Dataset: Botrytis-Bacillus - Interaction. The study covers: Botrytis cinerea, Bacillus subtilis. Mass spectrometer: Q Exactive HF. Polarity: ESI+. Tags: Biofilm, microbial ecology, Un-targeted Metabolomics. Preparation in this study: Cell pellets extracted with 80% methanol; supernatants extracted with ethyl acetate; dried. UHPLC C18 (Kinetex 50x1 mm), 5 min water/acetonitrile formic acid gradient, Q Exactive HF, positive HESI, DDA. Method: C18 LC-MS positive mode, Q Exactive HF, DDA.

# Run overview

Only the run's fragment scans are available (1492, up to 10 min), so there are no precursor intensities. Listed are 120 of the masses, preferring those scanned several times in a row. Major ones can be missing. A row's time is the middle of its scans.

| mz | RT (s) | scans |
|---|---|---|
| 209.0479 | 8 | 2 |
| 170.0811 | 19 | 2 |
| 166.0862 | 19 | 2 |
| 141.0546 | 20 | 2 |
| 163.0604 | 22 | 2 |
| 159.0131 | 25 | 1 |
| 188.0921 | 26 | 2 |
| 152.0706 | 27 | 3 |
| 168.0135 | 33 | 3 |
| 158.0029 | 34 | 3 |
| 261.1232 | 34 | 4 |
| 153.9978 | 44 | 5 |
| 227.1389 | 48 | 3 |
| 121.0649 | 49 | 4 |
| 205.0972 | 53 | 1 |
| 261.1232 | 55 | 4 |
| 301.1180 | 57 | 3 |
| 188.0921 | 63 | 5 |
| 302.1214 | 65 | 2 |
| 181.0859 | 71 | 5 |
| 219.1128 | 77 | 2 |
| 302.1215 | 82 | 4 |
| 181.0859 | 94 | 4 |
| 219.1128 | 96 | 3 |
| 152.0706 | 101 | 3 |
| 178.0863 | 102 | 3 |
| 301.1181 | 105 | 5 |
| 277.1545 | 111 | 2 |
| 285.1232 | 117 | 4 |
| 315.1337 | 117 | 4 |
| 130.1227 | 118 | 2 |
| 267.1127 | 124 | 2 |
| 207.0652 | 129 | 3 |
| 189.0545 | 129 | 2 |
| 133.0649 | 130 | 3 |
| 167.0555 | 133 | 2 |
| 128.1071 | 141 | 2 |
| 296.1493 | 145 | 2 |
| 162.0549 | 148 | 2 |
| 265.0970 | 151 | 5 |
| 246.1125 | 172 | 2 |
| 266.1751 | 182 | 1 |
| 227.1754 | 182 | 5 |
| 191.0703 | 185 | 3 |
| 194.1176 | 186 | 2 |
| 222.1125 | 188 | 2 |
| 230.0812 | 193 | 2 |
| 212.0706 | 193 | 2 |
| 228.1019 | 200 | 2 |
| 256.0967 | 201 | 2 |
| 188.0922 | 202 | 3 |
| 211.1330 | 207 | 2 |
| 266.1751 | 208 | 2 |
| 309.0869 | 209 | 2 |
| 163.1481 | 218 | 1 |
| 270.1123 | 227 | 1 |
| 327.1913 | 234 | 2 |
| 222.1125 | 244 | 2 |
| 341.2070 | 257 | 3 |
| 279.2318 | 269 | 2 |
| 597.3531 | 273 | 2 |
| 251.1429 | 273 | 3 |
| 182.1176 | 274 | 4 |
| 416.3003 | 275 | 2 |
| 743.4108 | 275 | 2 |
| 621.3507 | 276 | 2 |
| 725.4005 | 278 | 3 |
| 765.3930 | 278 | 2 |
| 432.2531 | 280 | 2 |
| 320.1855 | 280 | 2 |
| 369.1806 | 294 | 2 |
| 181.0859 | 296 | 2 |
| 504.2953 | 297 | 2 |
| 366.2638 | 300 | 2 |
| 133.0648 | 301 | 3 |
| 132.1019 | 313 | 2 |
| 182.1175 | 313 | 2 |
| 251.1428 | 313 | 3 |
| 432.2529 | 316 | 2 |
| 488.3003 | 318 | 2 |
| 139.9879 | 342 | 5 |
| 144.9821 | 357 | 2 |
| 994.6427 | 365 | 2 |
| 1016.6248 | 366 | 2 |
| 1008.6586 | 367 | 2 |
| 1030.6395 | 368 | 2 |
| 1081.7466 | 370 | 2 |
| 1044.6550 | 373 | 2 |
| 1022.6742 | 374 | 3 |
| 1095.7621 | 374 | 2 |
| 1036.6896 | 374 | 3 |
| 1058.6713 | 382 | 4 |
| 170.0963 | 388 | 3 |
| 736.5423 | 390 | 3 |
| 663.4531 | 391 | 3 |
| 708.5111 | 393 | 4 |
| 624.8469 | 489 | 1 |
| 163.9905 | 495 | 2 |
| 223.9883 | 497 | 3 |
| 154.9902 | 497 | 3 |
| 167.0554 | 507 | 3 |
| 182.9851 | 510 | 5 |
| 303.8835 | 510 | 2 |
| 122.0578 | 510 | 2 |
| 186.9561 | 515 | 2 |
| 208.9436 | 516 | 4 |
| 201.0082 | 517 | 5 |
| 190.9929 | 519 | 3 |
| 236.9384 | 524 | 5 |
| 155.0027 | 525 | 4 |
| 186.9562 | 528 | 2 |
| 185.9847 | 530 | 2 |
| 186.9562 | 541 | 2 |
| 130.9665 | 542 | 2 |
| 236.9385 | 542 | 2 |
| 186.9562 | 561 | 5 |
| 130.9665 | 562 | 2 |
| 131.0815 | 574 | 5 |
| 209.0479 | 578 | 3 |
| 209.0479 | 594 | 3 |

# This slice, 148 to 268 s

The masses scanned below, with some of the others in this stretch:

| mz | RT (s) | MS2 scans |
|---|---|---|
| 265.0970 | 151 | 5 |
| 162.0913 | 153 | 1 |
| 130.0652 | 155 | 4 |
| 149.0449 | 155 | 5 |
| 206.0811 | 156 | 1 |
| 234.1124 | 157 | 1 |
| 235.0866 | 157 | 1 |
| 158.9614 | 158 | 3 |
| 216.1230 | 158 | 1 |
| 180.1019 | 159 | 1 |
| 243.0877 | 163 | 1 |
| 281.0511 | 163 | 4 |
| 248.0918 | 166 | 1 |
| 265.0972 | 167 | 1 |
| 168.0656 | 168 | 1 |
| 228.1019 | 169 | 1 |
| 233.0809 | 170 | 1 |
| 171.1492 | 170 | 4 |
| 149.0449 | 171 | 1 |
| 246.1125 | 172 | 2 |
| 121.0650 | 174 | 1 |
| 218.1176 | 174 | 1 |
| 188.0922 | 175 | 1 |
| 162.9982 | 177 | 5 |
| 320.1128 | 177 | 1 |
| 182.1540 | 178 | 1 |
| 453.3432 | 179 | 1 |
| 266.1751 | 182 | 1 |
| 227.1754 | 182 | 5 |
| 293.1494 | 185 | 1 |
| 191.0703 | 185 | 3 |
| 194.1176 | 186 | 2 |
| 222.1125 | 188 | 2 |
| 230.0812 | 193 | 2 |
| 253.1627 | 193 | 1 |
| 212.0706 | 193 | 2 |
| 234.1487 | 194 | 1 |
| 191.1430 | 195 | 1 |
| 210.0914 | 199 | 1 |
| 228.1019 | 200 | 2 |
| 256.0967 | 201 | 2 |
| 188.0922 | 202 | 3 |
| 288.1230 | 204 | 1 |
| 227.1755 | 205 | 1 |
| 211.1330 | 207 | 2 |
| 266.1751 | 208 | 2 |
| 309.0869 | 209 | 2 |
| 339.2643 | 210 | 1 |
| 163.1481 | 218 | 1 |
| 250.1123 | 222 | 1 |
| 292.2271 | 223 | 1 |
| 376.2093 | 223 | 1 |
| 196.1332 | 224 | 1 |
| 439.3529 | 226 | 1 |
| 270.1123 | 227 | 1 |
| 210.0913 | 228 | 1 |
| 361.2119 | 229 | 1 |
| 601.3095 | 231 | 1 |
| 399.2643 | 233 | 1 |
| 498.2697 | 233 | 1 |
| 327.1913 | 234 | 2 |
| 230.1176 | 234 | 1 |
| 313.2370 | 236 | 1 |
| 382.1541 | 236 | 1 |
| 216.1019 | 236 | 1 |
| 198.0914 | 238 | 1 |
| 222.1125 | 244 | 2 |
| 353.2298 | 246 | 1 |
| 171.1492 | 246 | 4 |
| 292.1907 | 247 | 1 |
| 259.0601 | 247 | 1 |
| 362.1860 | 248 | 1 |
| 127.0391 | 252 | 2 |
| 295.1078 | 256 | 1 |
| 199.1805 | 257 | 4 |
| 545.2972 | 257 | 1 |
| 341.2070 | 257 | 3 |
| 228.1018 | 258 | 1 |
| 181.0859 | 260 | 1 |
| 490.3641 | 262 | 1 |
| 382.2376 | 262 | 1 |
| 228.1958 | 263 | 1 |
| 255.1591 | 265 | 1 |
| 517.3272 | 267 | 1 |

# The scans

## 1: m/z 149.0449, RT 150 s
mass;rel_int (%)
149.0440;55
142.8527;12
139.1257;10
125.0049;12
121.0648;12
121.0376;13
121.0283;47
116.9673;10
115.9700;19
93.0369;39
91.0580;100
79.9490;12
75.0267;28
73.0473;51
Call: No formula scored well. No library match.

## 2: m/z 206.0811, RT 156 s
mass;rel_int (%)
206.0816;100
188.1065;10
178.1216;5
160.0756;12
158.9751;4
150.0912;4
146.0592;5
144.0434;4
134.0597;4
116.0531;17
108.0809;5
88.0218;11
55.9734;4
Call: Ion formula probably C11H12NO3+.

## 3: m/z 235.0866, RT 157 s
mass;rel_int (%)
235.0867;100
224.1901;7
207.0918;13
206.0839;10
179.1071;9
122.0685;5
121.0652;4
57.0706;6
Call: Ion formula probably C15H11N2O+.

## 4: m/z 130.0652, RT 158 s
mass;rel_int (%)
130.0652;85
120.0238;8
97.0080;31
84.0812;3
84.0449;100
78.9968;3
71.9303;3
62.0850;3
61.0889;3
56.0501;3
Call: Ion formula probably C9H8N+. Some main peaks are unassigned, so the spectrum may be mixed.

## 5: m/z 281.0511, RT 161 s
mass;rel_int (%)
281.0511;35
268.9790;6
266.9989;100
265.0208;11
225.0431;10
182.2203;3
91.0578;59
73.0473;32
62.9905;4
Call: Likely siloxane background ion. Confidence 0.95.

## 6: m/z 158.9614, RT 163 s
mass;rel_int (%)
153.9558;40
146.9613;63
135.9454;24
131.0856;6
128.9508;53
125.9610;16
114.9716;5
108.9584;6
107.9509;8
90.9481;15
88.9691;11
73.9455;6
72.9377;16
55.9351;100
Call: Likely salt cluster ion. Confidence 0.80.

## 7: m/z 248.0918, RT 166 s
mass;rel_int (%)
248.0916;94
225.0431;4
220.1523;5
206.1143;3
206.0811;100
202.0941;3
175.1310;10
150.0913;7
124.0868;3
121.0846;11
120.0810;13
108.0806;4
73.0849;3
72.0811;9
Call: Ion formula probably C13H14NO4+. Confidence 0.73.
Peaks: m/z 120.0810 C8H10N+ | m/z 150.0913 C9H12NO+ (C4H2O3 lost) | m/z 206.0811 C11H12NO3+ (C2H2O lost) | m/z 248.0916 C13H14NO4+ precursor

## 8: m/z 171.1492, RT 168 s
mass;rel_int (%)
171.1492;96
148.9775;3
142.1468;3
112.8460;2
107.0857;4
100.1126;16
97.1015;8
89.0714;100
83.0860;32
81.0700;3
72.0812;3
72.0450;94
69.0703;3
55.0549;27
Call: Ion C9H19N2O+, likely [M+H]+ of C9H18N2O; structure open. Confidence 0.89.
Candidates for C9H18N2O [M+H]+, with the chance of each: 3-Cyclohexyl-1,1-dimethylurea, CN(C)C(=O)NC1CCCCC1, p=0.28 | something else, p=0.72
Peaks: m/z 55.0549 C4H7+ | m/z 72.0450 C3H6NO+ (C6H13N lost) | m/z 83.0860 C6H11+ (C3H8N2O lost) | m/z 89.0714 C3H9N2O+ (C6H10 lost) | m/z 97.1015 C7H13+ (C2H6N2O lost) | m/z 100.1126 C6H14N+ (C3H5NO lost) | m/z 171.1492 C9H19N2O+ precursor

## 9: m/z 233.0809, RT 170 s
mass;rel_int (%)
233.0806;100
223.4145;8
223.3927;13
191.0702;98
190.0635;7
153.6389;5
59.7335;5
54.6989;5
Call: Ion formula C13H13O4+; adduct and structure open. Confidence 0.98.
Peaks: m/z 191.0702 C11H11O3+ (C2H2O lost) | m/z 233.0806 C13H13O4+ precursor

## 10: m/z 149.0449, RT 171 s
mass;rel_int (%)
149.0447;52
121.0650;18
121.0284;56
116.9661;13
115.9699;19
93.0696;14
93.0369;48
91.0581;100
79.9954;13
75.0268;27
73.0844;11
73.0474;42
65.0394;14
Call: No formula scored well. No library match.

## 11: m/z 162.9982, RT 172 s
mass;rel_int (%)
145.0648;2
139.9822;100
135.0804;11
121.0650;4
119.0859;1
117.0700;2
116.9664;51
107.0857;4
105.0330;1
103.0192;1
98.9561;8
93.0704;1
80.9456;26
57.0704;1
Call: Likely inorganic or metal-containing ion. Confidence 0.80.

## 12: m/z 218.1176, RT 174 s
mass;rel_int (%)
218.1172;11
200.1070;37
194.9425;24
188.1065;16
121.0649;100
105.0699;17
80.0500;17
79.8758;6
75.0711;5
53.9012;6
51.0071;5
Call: Ion C13H16NO2+, likely [M+H]+ of C13H15NO2; structure open. Confidence 0.88.
Candidates for C13H15NO2 [M+H]+, with the chance of each: OCc1cccn1CCc1ccc(O)cc1 (in silico), p=0.14 | [4-[[3-(hydroxymethyl)pyrrol-1-yl]methyl]phenyl]methanol, OCc1ccc(Cn2ccc(CO)c2)cc1, p=0.05 | something else, p=0.81
Peaks: m/z 80.0500 C5H6N+ | m/z 105.0699 C8H9+ | m/z 121.0649 C8H9O+ (C5H7NO lost) | m/z 188.1065 C12H14NO+ (CH2O lost) | m/z 200.1070 C13H14NO+ (H2O lost) | m/z 218.1172 C13H16NO2+ precursor

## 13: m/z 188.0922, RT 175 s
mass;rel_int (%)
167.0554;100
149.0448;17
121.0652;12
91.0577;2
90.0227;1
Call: Likely siloxane background ion. Confidence 0.95.

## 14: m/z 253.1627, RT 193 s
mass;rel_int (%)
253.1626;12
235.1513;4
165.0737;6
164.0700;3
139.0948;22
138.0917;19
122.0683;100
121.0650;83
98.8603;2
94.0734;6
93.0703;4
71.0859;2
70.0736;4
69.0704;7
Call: Ion formula probably C14H22NO3+. What was isolated is the M+1 isotope of that ion.

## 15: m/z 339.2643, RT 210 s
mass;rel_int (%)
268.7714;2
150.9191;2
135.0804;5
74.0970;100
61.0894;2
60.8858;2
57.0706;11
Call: Tentative formulas, best first: C19H35N2O3+, score 0.58. Top candidate: [M+H]+ of C19H34N2O3. If C19H35N2O3+: assigned ions: 135.0804 C9H11O+, 74.0970 C4H12N+, 57.0706 C4H9+. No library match.

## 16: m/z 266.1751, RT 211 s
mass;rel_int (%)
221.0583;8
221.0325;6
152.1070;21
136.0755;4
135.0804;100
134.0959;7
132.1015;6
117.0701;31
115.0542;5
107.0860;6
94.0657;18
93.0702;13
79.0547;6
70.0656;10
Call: Ion C15H24NO3+, likely [M+H]+ of C15H23NO3; structure open. Confidence 0.70.
Peaks: m/z 70.0656 C4H8N+ | m/z 79.0547 C6H7+ | m/z 93.0702 C7H9+ | m/z 94.0657 C6H8N+ | m/z 107.0860 C8H11+ | m/z 115.0542 C9H7+ | m/z 117.0701 C9H9+ | m/z 132.1015 C6H14NO2+ | m/z 134.0959 C9H12N+ | m/z 135.0804 C9H11O+ | m/z 136.0755 C8H10NO+ | m/z 152.1070 C9H14NO+

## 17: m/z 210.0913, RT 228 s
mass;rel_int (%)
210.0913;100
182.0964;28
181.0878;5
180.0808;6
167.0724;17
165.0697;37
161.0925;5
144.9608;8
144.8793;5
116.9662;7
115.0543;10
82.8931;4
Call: Ion formula C14H12NO+; adduct and structure open. This scan alone may not settle the call. Confidence 0.98.
Peaks: m/z 115.0543 C9H7+ (C5H5NO lost) | m/z 165.0697 C13H9+ (CH3NO lost) | m/z 167.0724 C12H9N+• | m/z 180.0808 C13H10N+ (CH2O lost) | m/z 182.0964 C13H12N+ (CO lost) | m/z 210.0913 C14H12NO+ precursor

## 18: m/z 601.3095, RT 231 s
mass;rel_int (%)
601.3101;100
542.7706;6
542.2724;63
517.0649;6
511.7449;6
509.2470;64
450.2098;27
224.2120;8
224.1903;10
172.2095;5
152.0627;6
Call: Tentative formulas, best first: C30H46N2NaO9+, score 0.22. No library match.

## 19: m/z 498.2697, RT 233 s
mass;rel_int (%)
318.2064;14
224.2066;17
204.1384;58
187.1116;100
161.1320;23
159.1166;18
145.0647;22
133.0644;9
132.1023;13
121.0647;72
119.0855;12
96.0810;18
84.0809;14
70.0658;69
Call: Mass differences fit C6H12O6 to 318.2064. Tentative formulas, best first: C25H40NO9+, score 0.74. If C25H40NO9+: assigned product ions: 318.2064 C19H28NO3+, 204.1384 C13H18NO+, 187.1116 C13H15O+, 161.1320 C12H17+, 159.1166 C12H15+, 145.0647 C10H9O+, 133.0644 C9H9O+, 121.0647 C8H9O+, 119.0855 C9H11+. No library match.

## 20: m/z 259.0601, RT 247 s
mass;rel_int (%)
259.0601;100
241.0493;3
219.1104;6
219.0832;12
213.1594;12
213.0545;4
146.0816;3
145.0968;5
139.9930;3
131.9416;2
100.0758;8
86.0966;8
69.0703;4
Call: Mass differences fit H2O to 241.0493, CH2O2 to 213.0545. Fragments with one fitting formula: 100.0758 C5H10NO+, 69.0703 C5H9+. No formula scored well. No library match.

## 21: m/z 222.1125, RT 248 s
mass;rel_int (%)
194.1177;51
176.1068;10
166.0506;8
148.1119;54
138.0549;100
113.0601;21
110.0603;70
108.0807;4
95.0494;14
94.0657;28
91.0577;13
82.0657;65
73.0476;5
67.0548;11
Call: Ion C12H16NO3+, likely [M+H]+ of C12H15NO3; structure open. Confidence 0.80.
Candidates for C12H15NO3 [M+H]+, with the chance of each: CCC(C)C1C(=O)OCc2ccc(C=O)n21, p=0.24 | Cc1ccc(C=O)n1C1C(=O)OC(C)C1C (in silico), p=0.03 | something else, p=0.73
Peaks: m/z 67.0548 C5H7+ | m/z 82.0657 C5H8N+ | m/z 94.0657 C6H8N+ | m/z 95.0494 C6H7O+ | m/z 110.0603 C6H8NO+ | m/z 113.0601 C6H9O2+ | m/z 138.0549 C7H8NO2+ (C5H8O lost) | m/z 148.1119 C10H14N+ (C2H2O3 lost) | m/z 166.0506 C8H8NO3+ (C4H8 lost) | m/z 176.1068 C11H14NO+ (CH2O2 lost) | m/z 194.1177 C11H16NO2+ (CO lost)

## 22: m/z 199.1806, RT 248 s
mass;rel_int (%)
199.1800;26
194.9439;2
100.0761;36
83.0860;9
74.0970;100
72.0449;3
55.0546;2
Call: Ion C11H23N2O+, likely [M+H]+ of C11H22N2O; structure open. Confidence 0.96.
Candidates for C11H22N2O [M+H]+, with the chance of each: 3-cyclohexyl-1,1-diethylurea, CCN(CC)C(=O)NC1CCCCC1, p=0.20 | something else, p=0.80
Peaks: m/z 74.0970 C4H12N+ | m/z 83.0860 C6H11+ | m/z 100.0761 C5H10NO+ (C6H13N lost) | m/z 199.1800 C11H23N2O+ precursor

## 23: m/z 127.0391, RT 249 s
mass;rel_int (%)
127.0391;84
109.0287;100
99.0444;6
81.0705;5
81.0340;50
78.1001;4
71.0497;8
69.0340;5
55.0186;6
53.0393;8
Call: Ion formula C6H7O3+; adduct and structure open. Confidence 1.00.
Peaks: m/z 53.0393 C4H5+ (C2H2O3 lost) | m/z 55.0186 C3H3O+ (C3H4O2 lost) | m/z 69.0340 C4H5O+ (C2H2O2 lost) | m/z 71.0497 C4H7O+ (C2O2 lost) | m/z 81.0340 C5H5O+ (CH2O2 lost) | m/z 99.0444 C5H7O2+ (CO lost) | m/z 109.0287 C6H5O2+ (H2O lost) | m/z 127.0391 C6H7O3+ precursor

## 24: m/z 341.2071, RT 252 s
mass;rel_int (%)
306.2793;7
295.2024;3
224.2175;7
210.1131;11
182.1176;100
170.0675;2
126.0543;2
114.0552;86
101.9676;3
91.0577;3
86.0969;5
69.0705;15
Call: Ion C17H29N2O5+, likely [M+H]+ of C17H28N2O5; structure open. Confidence 0.89. Likely class: Carboxylic acids and derivatives.
Peaks: m/z 69.0705 C5H9+ | m/z 86.0969 C5H12N+ | m/z 114.0552 C5H8NO2+ | m/z 182.1176 C10H16NO2+ | m/z 210.1131 C11H16NO3+

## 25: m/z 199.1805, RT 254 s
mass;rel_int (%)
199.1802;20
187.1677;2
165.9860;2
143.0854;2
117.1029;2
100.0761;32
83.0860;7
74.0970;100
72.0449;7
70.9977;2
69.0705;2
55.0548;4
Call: Ion C11H23N2O+, likely [M+H]+ of C11H22N2O; structure open. Confidence 0.96. Likely class: Organic carbonic acids and derivatives.
Candidates for C11H22N2O [M+H]+, with the chance of each: 3-cyclohexyl-1,1-diethylurea, CCN(CC)C(=O)NC1CCCCC1, p=0.20 | something else, p=0.80
Peaks: m/z 55.0548 C4H7+ | m/z 72.0449 C3H6NO+ | m/z 74.0970 C4H12N+ | m/z 83.0860 C6H11+ | m/z 100.0761 C5H10NO+ (C6H13N lost) | m/z 199.1802 C11H23N2O+ precursor

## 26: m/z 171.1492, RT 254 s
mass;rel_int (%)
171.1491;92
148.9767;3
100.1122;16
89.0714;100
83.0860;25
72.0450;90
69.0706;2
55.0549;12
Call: Ion C9H19N2O+, likely [M+H]+ of C9H18N2O; structure open. Confidence 0.90.
Candidates for C9H18N2O [M+H]+, with the chance of each: 3-Cyclohexyl-1,1-dimethylurea, CN(C)C(=O)NC1CCCCC1, p=0.28 | something else, p=0.72
Peaks: m/z 55.0549 C4H7+ | m/z 72.0450 C3H6NO+ (C6H13N lost) | m/z 83.0860 C6H11+ (C3H8N2O lost) | m/z 89.0714 C3H9N2O+ (C6H10 lost) | m/z 100.1122 C6H14N+ (C3H5NO lost) | m/z 171.1491 C9H19N2O+ precursor

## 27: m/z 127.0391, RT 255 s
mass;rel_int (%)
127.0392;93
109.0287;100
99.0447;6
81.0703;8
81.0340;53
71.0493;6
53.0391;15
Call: Ion formula C6H7O3+; adduct and structure open. Confidence 1.00.
Peaks: m/z 53.0391 C4H5+ (C2H2O3 lost) | m/z 71.0493 C4H7O+ (C2O2 lost) | m/z 81.0340 C5H5O+ (CH2O2 lost) | m/z 99.0447 C5H7O2+ (CO lost) | m/z 109.0287 C6H5O2+ (H2O lost) | m/z 127.0392 C6H7O3+ precursor

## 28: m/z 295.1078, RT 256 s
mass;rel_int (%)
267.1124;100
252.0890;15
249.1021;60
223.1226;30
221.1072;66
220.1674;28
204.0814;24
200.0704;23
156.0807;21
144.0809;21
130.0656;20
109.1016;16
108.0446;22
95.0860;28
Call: Ion C17H15N2O3+, likely [M+H]+ of C17H14N2O3; structure open. Confidence 0.93.
Candidates for C17H14N2O3 [M+H]+, with the chance of each: O=Cc1ccc2n1C(Cc1c[nH]c3ccccc13)C(=O)OC2, p=0.09 | O=Cc1ccc2n1C(C(=O)O)Cc1c([nH]c3ccccc13)C2 (in silico), p=0.04 | something else, p=0.87
Peaks: m/z 108.0446 C6H6NO+ | m/z 130.0656 C9H8N+ | m/z 144.0809 C10H10N+ | m/z 156.0807 C11H10N+ | m/z 200.0704 C12H10NO2+ (C5H5NO lost) | m/z 204.0814 C15H10N+ (C2H5NO3 lost) | m/z 221.1072 C15H13N2+ (C2H2O3 lost) | m/z 223.1226 C15H15N2+ (C2O3 lost) | m/z 249.1021 C16H13N2O+ (CH2O2 lost) | m/z 252.0890 C15H12N2O2+•

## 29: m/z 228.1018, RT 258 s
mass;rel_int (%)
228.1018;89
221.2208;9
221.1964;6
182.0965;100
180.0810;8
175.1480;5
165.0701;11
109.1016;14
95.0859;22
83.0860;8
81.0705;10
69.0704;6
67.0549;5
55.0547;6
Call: Ion formula C14H14NO2+; adduct and structure open. Confidence 1.00.
Peaks: m/z 55.0547 C4H7+ | m/z 67.0549 C5H7+ | m/z 69.0704 C5H9+ | m/z 81.0705 C6H9+ | m/z 165.0701 C13H9+ (CH5NO2 lost) | m/z 180.0810 C13H10N+ (CH4O2 lost) | m/z 182.0965 C13H12N+ (CH2O2 lost) | m/z 228.1018 C14H14NO2+ precursor

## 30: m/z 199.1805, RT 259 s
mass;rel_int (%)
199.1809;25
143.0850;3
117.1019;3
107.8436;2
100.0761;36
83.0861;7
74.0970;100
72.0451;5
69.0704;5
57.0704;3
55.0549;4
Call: Ion C11H23N2O+, likely [M+H]+ of C11H22N2O; structure open. Confidence 0.96.
Candidates for C11H22N2O [M+H]+, with the chance of each: 3-cyclohexyl-1,1-diethylurea, CCN(CC)C(=O)NC1CCCCC1, p=0.20 | something else, p=0.80
Peaks: m/z 55.0549 C4H7+ | m/z 69.0704 C5H9+ | m/z 72.0451 C3H6NO+ | m/z 74.0970 C4H12N+ | m/z 83.0861 C6H11+ | m/z 100.0761 C5H10NO+ (C6H13N lost) | m/z 199.1809 C11H23N2O+ precursor

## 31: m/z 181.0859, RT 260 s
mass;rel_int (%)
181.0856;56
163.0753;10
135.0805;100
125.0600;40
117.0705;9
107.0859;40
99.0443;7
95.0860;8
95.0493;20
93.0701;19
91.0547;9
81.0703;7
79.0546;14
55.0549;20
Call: Ion formula C10H13O3+; adduct and structure open. Confidence 1.00.
Peaks: m/z 55.0549 C4H7+ | m/z 79.0546 C6H7+ | m/z 81.0703 C6H9+ | m/z 91.0547 C7H7+ (C3H6O3 lost) | m/z 93.0701 C7H9+ (C3H4O3 lost) | m/z 95.0493 C6H7O+ (C4H6O2 lost) | m/z 95.0860 C7H11+ (C3H2O3 lost) | m/z 99.0443 C5H7O2+ (C5H6O lost) | m/z 107.0859 C8H11+ (C2H2O3 lost) | m/z 117.0705 C9H9+ (CH2O2 + H2O lost) | m/z 125.0600 C7H9O2+ (C3H4O lost) | m/z 135.0805 C9H11O+ (CH2O2 lost) | m/z 163.0753 C10H11O2+ (H2O lost) | m/z 181.0856 C10H13O3+ precursor

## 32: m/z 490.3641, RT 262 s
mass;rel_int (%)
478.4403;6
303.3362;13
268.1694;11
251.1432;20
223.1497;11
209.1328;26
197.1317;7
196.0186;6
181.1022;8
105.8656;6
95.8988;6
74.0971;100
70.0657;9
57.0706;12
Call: Fragments with one fitting formula: 74.0971 C4H12N+, 70.0657 C4H8N+, 57.0706 C4H9+. Tentative formulas, best first: C28H48N3O4+, score 0.23. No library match.

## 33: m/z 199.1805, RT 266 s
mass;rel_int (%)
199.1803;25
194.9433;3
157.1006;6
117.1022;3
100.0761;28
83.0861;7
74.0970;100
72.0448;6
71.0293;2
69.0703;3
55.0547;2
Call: Ion C11H23N2O+, likely [M+H]+ of C11H22N2O; structure open. Confidence 0.96.
Candidates for C11H22N2O [M+H]+, with the chance of each: 3-cyclohexyl-1,1-diethylurea, CCN(CC)C(=O)NC1CCCCC1, p=0.20 | something else, p=0.80
Peaks: m/z 72.0448 C3H6NO+ | m/z 74.0970 C4H12N+ | m/z 83.0861 C6H11+ | m/z 100.0761 C5H10NO+ (C6H13N lost) | m/z 199.1803 C11H23N2O+ precursor

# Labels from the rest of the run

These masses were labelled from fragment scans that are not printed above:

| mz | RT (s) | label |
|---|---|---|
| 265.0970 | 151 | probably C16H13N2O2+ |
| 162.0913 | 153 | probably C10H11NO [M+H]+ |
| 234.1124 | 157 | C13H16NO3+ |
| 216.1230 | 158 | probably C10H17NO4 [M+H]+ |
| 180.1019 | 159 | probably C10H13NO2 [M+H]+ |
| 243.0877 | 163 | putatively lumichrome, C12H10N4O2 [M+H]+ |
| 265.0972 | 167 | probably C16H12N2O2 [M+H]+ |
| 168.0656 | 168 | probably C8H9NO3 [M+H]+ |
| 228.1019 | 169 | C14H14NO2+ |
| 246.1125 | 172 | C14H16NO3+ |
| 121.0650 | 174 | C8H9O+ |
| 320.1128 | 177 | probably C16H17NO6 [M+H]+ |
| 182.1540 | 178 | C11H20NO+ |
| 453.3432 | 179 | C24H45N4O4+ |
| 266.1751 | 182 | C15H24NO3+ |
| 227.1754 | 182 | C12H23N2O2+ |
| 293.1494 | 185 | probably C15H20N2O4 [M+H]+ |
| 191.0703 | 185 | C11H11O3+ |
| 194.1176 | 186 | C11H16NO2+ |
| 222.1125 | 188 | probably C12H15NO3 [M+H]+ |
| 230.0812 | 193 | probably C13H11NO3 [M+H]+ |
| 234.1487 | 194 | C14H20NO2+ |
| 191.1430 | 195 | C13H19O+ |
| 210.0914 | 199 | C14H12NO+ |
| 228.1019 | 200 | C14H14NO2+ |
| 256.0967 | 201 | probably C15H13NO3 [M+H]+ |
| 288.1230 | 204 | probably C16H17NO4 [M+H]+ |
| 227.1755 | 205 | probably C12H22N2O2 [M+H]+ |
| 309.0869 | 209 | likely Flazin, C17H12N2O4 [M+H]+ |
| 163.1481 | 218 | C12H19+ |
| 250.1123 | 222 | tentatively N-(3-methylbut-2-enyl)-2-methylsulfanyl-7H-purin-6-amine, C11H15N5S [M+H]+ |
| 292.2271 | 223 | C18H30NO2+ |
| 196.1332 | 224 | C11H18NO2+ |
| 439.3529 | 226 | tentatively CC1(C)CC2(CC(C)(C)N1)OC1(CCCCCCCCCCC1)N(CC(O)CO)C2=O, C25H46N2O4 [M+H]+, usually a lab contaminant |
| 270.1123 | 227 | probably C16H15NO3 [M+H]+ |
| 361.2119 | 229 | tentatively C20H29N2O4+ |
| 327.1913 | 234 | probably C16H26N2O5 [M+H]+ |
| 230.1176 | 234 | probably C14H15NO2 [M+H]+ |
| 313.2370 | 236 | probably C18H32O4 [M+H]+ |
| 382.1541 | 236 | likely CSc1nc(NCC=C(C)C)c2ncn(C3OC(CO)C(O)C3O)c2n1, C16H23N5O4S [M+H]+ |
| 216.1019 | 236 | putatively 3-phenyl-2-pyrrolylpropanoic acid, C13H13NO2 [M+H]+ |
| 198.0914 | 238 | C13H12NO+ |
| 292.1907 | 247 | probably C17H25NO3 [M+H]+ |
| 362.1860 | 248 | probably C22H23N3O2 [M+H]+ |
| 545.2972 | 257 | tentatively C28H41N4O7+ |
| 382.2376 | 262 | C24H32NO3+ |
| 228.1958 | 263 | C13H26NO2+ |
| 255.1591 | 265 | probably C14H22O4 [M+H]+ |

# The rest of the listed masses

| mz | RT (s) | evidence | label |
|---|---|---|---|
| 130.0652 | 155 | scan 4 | tentatively C9H8N+ (the spectrum may be mixed) |
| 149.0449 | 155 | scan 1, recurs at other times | unassigned (perhaps background, or a peak's tail) |
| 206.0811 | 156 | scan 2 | tentatively C11H12NO3+ |
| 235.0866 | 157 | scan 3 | tentatively C15H11N2O+ |
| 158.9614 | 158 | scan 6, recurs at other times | probably a salt cluster ion (perhaps background, or a peak's tail) |
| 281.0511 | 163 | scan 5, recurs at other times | probably a siloxane background ion (perhaps background, or a peak's tail) |
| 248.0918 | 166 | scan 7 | tentatively C13H14NO4+ |
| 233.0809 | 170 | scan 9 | C13H13O4+ |
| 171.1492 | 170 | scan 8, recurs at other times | probably C9H18N2O [M+H]+ (perhaps background, or a peak's tail) |
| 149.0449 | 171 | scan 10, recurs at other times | unassigned (perhaps background, or a peak's tail) |
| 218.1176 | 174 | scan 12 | probably C13H15NO2 [M+H]+ |
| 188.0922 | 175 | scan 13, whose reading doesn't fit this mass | unassigned |
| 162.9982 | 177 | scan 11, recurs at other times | probably an inorganic or metal-containing ion (perhaps background, or a peak's tail) |
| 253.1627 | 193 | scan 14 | perhaps an isotope peak of C14H22NO3+ |
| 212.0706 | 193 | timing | probably [M+H-H2O]+ of the molecule that gives 230.0812 (C13H11NO3) |
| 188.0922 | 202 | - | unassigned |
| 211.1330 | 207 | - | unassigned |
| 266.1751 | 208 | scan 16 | probably C15H23NO3 [M+H]+ |
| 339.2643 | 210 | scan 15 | unassigned |
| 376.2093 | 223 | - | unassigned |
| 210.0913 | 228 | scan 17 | probably C14H12NO+ |
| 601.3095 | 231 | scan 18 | unassigned |
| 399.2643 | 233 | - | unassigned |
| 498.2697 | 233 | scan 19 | unassigned |
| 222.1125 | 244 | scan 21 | probably C12H15NO3 [M+H]+ |
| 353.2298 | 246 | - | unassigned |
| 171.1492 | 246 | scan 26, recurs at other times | probably C9H18N2O [M+H]+ (perhaps background, or a peak's tail) |
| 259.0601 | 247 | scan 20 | unassigned |
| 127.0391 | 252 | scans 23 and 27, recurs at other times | C6H7O3+ (perhaps background, or a peak's tail) |
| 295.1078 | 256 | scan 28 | probably C17H14N2O3 [M+H]+ |
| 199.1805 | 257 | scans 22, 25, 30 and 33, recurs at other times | probably C11H22N2O [M+H]+ (perhaps background, or a peak's tail) |
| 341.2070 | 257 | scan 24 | probably C17H28N2O5 [M+H]+ |
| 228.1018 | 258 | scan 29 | C14H14NO2+ |
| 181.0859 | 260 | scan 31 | C10H13O3+ |
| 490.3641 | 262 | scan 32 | unassigned |
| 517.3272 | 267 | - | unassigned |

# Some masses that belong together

- At 193 s, 2 masses probably come from one molecule, C13H11NO3: 230.0812 [M+H]+ and 212.0706 [M+H-H2O]+.